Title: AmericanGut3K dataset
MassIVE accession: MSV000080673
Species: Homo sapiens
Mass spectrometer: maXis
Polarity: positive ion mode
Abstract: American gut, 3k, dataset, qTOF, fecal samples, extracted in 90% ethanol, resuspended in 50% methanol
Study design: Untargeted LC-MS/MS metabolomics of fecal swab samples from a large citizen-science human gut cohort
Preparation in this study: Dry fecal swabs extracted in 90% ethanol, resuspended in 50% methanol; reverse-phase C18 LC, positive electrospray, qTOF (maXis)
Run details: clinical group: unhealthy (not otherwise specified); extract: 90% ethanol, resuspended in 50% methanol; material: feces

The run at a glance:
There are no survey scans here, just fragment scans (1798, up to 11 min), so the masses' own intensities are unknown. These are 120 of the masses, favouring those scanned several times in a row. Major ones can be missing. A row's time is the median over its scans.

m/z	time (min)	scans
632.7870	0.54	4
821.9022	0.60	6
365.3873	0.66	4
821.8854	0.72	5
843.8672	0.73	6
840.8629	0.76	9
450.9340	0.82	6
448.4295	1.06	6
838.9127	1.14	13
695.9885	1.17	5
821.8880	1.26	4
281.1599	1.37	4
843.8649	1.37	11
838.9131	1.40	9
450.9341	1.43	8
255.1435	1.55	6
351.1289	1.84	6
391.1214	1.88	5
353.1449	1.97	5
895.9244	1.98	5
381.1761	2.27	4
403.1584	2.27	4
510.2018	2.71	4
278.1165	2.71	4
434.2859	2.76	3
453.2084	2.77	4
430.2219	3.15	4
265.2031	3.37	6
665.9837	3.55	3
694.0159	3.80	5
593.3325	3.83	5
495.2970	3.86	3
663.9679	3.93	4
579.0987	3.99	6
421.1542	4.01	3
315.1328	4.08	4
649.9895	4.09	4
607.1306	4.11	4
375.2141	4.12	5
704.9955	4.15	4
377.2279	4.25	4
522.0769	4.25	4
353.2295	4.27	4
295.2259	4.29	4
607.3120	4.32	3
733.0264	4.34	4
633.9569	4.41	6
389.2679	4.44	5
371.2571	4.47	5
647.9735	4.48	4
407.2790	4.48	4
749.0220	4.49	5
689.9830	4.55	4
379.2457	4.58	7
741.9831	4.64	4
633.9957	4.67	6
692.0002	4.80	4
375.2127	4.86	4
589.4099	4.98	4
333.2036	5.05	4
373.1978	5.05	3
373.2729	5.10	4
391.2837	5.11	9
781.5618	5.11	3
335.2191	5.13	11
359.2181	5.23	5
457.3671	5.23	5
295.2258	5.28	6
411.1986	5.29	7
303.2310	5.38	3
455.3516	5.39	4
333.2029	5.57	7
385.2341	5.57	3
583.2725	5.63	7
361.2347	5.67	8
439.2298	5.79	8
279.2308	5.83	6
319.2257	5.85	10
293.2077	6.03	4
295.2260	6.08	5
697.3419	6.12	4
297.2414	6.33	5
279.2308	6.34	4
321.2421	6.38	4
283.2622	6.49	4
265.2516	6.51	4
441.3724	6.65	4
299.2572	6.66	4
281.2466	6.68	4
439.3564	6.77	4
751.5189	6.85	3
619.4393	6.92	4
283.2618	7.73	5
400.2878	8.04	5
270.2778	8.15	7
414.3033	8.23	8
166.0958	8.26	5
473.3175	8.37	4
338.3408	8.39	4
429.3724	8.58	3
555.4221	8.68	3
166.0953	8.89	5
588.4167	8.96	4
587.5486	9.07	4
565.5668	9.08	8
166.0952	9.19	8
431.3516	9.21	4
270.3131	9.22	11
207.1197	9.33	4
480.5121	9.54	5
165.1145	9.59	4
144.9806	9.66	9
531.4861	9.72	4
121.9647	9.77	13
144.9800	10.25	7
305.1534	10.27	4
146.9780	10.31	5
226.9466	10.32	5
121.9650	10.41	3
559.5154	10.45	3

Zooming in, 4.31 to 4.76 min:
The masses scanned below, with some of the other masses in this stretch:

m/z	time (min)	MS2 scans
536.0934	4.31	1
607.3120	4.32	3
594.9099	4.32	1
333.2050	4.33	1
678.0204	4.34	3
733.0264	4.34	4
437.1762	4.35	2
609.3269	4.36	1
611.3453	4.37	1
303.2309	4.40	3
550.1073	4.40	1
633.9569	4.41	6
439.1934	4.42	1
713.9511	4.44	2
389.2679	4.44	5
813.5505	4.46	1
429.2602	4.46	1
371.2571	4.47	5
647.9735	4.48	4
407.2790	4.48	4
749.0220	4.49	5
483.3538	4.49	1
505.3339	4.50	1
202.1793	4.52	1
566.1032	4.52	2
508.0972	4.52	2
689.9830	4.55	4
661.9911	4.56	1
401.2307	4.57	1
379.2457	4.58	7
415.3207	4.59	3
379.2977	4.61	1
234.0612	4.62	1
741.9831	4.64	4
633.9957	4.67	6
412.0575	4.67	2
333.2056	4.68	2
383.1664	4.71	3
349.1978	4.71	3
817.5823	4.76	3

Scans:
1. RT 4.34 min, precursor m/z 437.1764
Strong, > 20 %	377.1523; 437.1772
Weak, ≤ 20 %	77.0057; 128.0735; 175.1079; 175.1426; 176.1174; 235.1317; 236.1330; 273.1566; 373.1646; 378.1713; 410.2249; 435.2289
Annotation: Composition C20H30NaO9+; not identified further. This scan alone may not settle the call.

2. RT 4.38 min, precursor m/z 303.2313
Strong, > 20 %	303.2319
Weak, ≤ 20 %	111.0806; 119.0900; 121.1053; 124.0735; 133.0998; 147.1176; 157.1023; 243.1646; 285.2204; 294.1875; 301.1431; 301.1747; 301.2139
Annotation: Composition C20H31O2+; not identified further.

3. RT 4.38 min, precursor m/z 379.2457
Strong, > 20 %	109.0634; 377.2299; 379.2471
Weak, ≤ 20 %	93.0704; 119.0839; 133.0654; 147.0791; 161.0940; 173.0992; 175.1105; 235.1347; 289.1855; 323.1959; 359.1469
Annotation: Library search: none. Formula candidates: C17H35N2O7+, score 0.14. Fragments with one fitting formula: 93.0704 C7H9+.

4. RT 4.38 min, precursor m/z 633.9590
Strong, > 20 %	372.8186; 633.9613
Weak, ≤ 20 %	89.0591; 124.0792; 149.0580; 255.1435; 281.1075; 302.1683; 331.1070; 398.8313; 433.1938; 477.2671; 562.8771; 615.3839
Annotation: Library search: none. No confident formula. Fragments with one fitting formula: 89.0591 C4H9O2+.

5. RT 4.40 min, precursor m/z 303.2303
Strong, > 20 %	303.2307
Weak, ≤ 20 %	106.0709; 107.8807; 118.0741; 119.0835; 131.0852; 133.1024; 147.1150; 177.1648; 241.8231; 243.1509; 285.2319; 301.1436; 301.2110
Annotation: Best ion formula, uncertain: C20H31O2+.

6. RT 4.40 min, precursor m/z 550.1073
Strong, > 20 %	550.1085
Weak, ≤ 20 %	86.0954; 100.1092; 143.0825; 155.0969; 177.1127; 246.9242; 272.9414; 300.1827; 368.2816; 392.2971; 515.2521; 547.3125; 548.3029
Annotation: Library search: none. No confident formula. Fragments with one fitting formula: 86.0954 C5H12N+.

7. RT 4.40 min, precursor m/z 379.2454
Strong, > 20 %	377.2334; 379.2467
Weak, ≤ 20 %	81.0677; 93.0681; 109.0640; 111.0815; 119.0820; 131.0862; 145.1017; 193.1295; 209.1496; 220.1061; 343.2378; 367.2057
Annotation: Best ion formula, uncertain: C22H35O5+. Another ion of the same compound would help confirm this.

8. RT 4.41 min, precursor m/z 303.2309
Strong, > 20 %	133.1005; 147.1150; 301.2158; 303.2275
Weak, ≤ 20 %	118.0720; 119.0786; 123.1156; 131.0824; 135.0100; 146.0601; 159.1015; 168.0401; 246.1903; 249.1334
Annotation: Composition C20H31O2+; not identified further.

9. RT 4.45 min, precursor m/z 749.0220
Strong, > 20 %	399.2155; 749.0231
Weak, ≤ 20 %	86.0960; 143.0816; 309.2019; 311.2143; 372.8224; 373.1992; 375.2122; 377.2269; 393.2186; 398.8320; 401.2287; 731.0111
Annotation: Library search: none. No confident formula. Mass differences fit H2O to 731.0111. Fragments with one fitting formula: 86.0960 C5H12N+.

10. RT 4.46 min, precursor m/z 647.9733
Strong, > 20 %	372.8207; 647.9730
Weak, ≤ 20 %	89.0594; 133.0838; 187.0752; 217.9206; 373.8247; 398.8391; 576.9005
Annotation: Likely inorganic or metal-containing ion.

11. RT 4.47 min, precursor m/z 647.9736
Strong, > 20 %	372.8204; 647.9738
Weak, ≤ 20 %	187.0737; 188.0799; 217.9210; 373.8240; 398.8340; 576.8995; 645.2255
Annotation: Likely inorganic or metal-containing ion.

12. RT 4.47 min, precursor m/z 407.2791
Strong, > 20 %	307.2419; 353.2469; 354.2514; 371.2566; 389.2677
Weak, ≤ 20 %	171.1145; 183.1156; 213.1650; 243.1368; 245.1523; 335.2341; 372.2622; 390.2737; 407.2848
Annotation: C24H38O5, [M+H]+: 3-alpha-7-beta-12-keto or an isomer (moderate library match). C12(C)C(=O)CC3C(C(O)CC4CC(O)CCC43C)C1CCC2C(C)CCC(=O)O.
Assigned peaks: 183.1156: C14H15+; 213.1650: C16H21+; 245.1523: C16H21O2+; 307.2419: C23H31+; 335.2341: C24H31O+; 353.2469: C24H33O2+ (loss of 3 H2O); 371.2566: C24H35O3+ (loss of 2 H2O); 389.2677: C24H37O4+ (loss of H2O)

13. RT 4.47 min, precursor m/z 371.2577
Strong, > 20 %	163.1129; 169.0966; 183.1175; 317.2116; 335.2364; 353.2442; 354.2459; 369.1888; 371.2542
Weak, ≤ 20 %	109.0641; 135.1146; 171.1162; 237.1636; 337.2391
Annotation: Comes out with scan 12, and the two masses fit one molecule, C24H38O5, as [M+H]+ there and [M+H-2H2O]+ here. That would make the ion C24H35O3+.

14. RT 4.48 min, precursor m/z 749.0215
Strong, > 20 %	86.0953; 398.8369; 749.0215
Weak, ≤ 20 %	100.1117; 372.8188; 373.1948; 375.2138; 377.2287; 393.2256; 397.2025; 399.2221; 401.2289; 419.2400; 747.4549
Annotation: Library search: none. No confident formula. Fragments with one fitting formula: 100.1117 C6H14N+, 86.0953 C5H12N+.

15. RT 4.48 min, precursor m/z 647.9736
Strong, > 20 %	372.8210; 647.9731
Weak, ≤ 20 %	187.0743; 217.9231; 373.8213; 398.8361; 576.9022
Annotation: Likely inorganic or metal-containing ion.

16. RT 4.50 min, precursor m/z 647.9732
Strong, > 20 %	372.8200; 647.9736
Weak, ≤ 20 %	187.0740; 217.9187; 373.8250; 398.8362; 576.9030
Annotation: Likely inorganic or metal-containing ion.

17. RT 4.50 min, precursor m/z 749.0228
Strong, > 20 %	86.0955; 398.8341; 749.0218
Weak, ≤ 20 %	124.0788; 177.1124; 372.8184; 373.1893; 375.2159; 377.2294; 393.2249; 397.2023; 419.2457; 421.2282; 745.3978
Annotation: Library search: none. No confident formula. Fragments with one fitting formula: 86.0955 C5H12N+.

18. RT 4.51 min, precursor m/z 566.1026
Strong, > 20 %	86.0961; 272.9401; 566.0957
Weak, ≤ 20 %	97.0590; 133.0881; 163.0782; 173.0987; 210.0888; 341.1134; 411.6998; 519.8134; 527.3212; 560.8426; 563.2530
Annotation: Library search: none. No confident formula. Fragments with one fitting formula: 86.0961 C5H12N+.

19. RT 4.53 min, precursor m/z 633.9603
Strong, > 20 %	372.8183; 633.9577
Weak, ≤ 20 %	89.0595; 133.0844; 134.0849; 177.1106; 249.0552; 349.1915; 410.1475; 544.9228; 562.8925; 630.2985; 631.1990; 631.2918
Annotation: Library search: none. No confident formula. Fragments with one fitting formula: 89.0595 C4H9O2+.

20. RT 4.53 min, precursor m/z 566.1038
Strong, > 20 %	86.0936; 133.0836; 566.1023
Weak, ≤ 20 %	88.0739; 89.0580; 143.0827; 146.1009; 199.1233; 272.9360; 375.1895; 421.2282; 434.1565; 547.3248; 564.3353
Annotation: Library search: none. No confident formula. Fragments with one fitting formula: 89.0580 C4H9O2+, 88.0739 C4H10NO+.

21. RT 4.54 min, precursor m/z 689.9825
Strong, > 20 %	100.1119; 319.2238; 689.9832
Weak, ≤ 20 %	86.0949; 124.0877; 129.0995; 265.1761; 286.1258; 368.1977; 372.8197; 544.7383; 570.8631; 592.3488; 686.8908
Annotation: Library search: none. No confident formula. Fragments with one fitting formula: 100.1119 C6H14N+, 86.0949 C5H12N+.

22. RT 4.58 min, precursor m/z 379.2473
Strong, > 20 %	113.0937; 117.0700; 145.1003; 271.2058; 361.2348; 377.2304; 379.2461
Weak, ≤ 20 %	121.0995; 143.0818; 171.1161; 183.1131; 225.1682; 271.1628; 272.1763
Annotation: Best ion formula, uncertain: C22H35O5+.

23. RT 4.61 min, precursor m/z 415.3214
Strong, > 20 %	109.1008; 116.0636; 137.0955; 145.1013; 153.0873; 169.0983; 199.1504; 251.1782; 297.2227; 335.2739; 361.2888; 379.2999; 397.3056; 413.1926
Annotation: Best ion formula, uncertain: C27H43O3+.

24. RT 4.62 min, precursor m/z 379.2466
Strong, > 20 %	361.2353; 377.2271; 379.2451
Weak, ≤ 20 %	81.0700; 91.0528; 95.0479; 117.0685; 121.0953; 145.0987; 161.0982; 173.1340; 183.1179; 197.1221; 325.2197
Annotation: Best ion formula, uncertain: C22H35O5+. Another ion of the same compound would help confirm this.

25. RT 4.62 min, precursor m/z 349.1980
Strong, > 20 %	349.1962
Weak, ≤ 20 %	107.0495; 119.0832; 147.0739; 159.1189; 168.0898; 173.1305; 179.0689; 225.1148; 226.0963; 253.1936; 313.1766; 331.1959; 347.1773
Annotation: Best ion formula, uncertain: C20H29O5+. This scan alone may not settle the call.

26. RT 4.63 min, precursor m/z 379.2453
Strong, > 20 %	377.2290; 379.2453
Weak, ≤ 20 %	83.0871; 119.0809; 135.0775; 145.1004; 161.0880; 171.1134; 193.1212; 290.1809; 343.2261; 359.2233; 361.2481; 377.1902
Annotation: Best ion formula, uncertain: C22H35O5+. Another ion of the same compound would help confirm this.

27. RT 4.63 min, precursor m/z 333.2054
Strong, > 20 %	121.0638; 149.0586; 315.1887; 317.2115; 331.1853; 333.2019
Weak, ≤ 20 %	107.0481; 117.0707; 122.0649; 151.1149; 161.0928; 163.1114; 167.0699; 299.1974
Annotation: Ion C20H29O4+, likely [M+H]+ of C20H28O4; structure open.
Assigned peaks: 107.0481: C7H7O+; 117.0707: C9H9+; 121.0638: C8H9O+; 149.0586: C9H9O2+; 163.1114: C11H15O+; 167.0699: C9H11O3+; 333.2019: C20H29O4+ (precursor)

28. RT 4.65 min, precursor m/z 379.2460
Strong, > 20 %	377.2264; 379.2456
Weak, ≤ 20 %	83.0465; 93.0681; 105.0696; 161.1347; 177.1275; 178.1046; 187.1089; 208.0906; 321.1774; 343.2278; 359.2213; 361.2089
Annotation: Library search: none. No confident formula. Mass differences fit 2 H2O to 343.2278.

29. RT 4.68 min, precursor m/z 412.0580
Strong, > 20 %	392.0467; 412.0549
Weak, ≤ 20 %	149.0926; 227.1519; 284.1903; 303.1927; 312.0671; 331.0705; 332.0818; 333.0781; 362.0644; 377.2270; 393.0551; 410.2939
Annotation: Ion C17H13F3N3O4S+, likely [M+H]+ of C17H12F3N3O4S; structure open.

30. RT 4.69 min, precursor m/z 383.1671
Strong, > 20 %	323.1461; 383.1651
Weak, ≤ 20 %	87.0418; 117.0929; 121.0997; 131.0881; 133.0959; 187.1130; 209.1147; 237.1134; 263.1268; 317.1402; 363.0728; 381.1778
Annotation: Best ion formula, uncertain: C17H28NaO8+. This scan alone may not settle the call.
Assigned peaks: 187.1130: C13H15O+; 237.1134: C13H17O4+; 323.1461: C15H24NaO6+ (loss of C2H4O2); 383.1651: C17H28NaO8+ (precursor)

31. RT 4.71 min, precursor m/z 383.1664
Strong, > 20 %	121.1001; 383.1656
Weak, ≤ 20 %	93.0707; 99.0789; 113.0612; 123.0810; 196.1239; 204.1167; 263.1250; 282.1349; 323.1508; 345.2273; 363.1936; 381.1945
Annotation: Best ion formula, uncertain: C17H28NaO8+. This scan alone may not settle the call.

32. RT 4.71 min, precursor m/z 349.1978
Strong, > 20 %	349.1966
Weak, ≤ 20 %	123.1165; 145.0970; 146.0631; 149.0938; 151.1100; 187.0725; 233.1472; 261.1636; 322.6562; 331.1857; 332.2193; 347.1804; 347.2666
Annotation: Best ion formula, uncertain: C20H29O5+. This scan alone may not settle the call.

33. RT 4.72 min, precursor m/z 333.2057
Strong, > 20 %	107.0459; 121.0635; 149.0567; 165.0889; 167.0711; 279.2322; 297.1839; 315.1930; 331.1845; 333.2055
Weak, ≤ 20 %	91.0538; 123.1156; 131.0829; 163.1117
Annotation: Ion C20H29O4+, likely [M+H]+ of C20H28O4; structure open.
Assigned peaks: 91.0538: C7H7+; 121.0635: C8H9O+; 123.1156: C9H15+; 163.1117: C11H15O+; 165.0889: C10H13O2+; 167.0711: C9H11O3+; 297.1839: C20H25O2+ (loss of 2 H2O); 315.1930: C20H27O3+ (loss of H2O); 333.2055: C20H29O4+ (precursor)

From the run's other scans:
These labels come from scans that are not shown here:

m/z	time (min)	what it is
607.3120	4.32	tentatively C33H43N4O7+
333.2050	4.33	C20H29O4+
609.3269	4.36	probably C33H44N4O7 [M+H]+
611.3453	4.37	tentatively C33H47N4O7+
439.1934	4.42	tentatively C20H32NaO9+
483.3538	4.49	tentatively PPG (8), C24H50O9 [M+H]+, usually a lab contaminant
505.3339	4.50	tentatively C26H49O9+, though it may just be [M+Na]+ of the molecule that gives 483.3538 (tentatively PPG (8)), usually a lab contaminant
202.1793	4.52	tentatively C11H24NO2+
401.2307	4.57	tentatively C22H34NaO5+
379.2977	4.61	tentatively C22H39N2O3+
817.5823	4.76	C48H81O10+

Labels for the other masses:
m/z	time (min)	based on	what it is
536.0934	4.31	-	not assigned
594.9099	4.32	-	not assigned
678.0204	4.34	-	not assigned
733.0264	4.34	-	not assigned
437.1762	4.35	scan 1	probably C20H30NaO9+
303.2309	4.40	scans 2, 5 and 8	probably C20H31O2+
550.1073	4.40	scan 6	not assigned
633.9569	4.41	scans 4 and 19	not assigned
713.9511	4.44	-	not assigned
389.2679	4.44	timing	probably [M+H-H2O]+ of the molecule that gives 407.2790 (tentatively 3-alpha-7-beta-12-keto or an isomer)
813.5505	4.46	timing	probably [2M+H]+ of the molecule that gives 407.2790 (tentatively 3-alpha-7-beta-12-keto or an isomer)
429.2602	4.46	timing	probably [M+Na]+ of the molecule that gives 407.2790 (tentatively 3-alpha-7-beta-12-keto or an isomer)
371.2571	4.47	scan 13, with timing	probably [M+H-2H2O]+ of the molecule that gives 407.2790 (tentatively 3-alpha-7-beta-12-keto or an isomer)
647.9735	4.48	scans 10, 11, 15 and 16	probably an inorganic or metal-containing ion
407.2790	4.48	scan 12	tentatively 3-alpha-7-beta-12-keto or an isomer, C24H38O5 [M+H]+
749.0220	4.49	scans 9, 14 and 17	not assigned
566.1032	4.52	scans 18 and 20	not assigned
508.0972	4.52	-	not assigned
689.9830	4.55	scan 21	not assigned
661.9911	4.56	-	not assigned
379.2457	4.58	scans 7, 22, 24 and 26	tentatively C22H35O5+
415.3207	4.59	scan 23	tentatively C27H43O3+
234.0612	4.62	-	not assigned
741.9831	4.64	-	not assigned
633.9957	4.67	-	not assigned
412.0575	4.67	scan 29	probably C17H12F3N3O4S [M+H]+
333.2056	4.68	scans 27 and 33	probably C20H28O4 [M+H]+
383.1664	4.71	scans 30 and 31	tentatively C17H28NaO8+
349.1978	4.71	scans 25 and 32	tentatively C20H29O5+

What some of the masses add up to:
- At 4.48 min, 5 masses probably come from one molecule, tentatively 3-alpha-7-beta-12-keto or an isomer (C24H38O5): 407.2790 [M+H]+, 429.2602 [M+Na]+, 389.2679 [M+H-H2O]+, 371.2571 [M+H-2H2O]+ and 813.5505 [2M+H]+.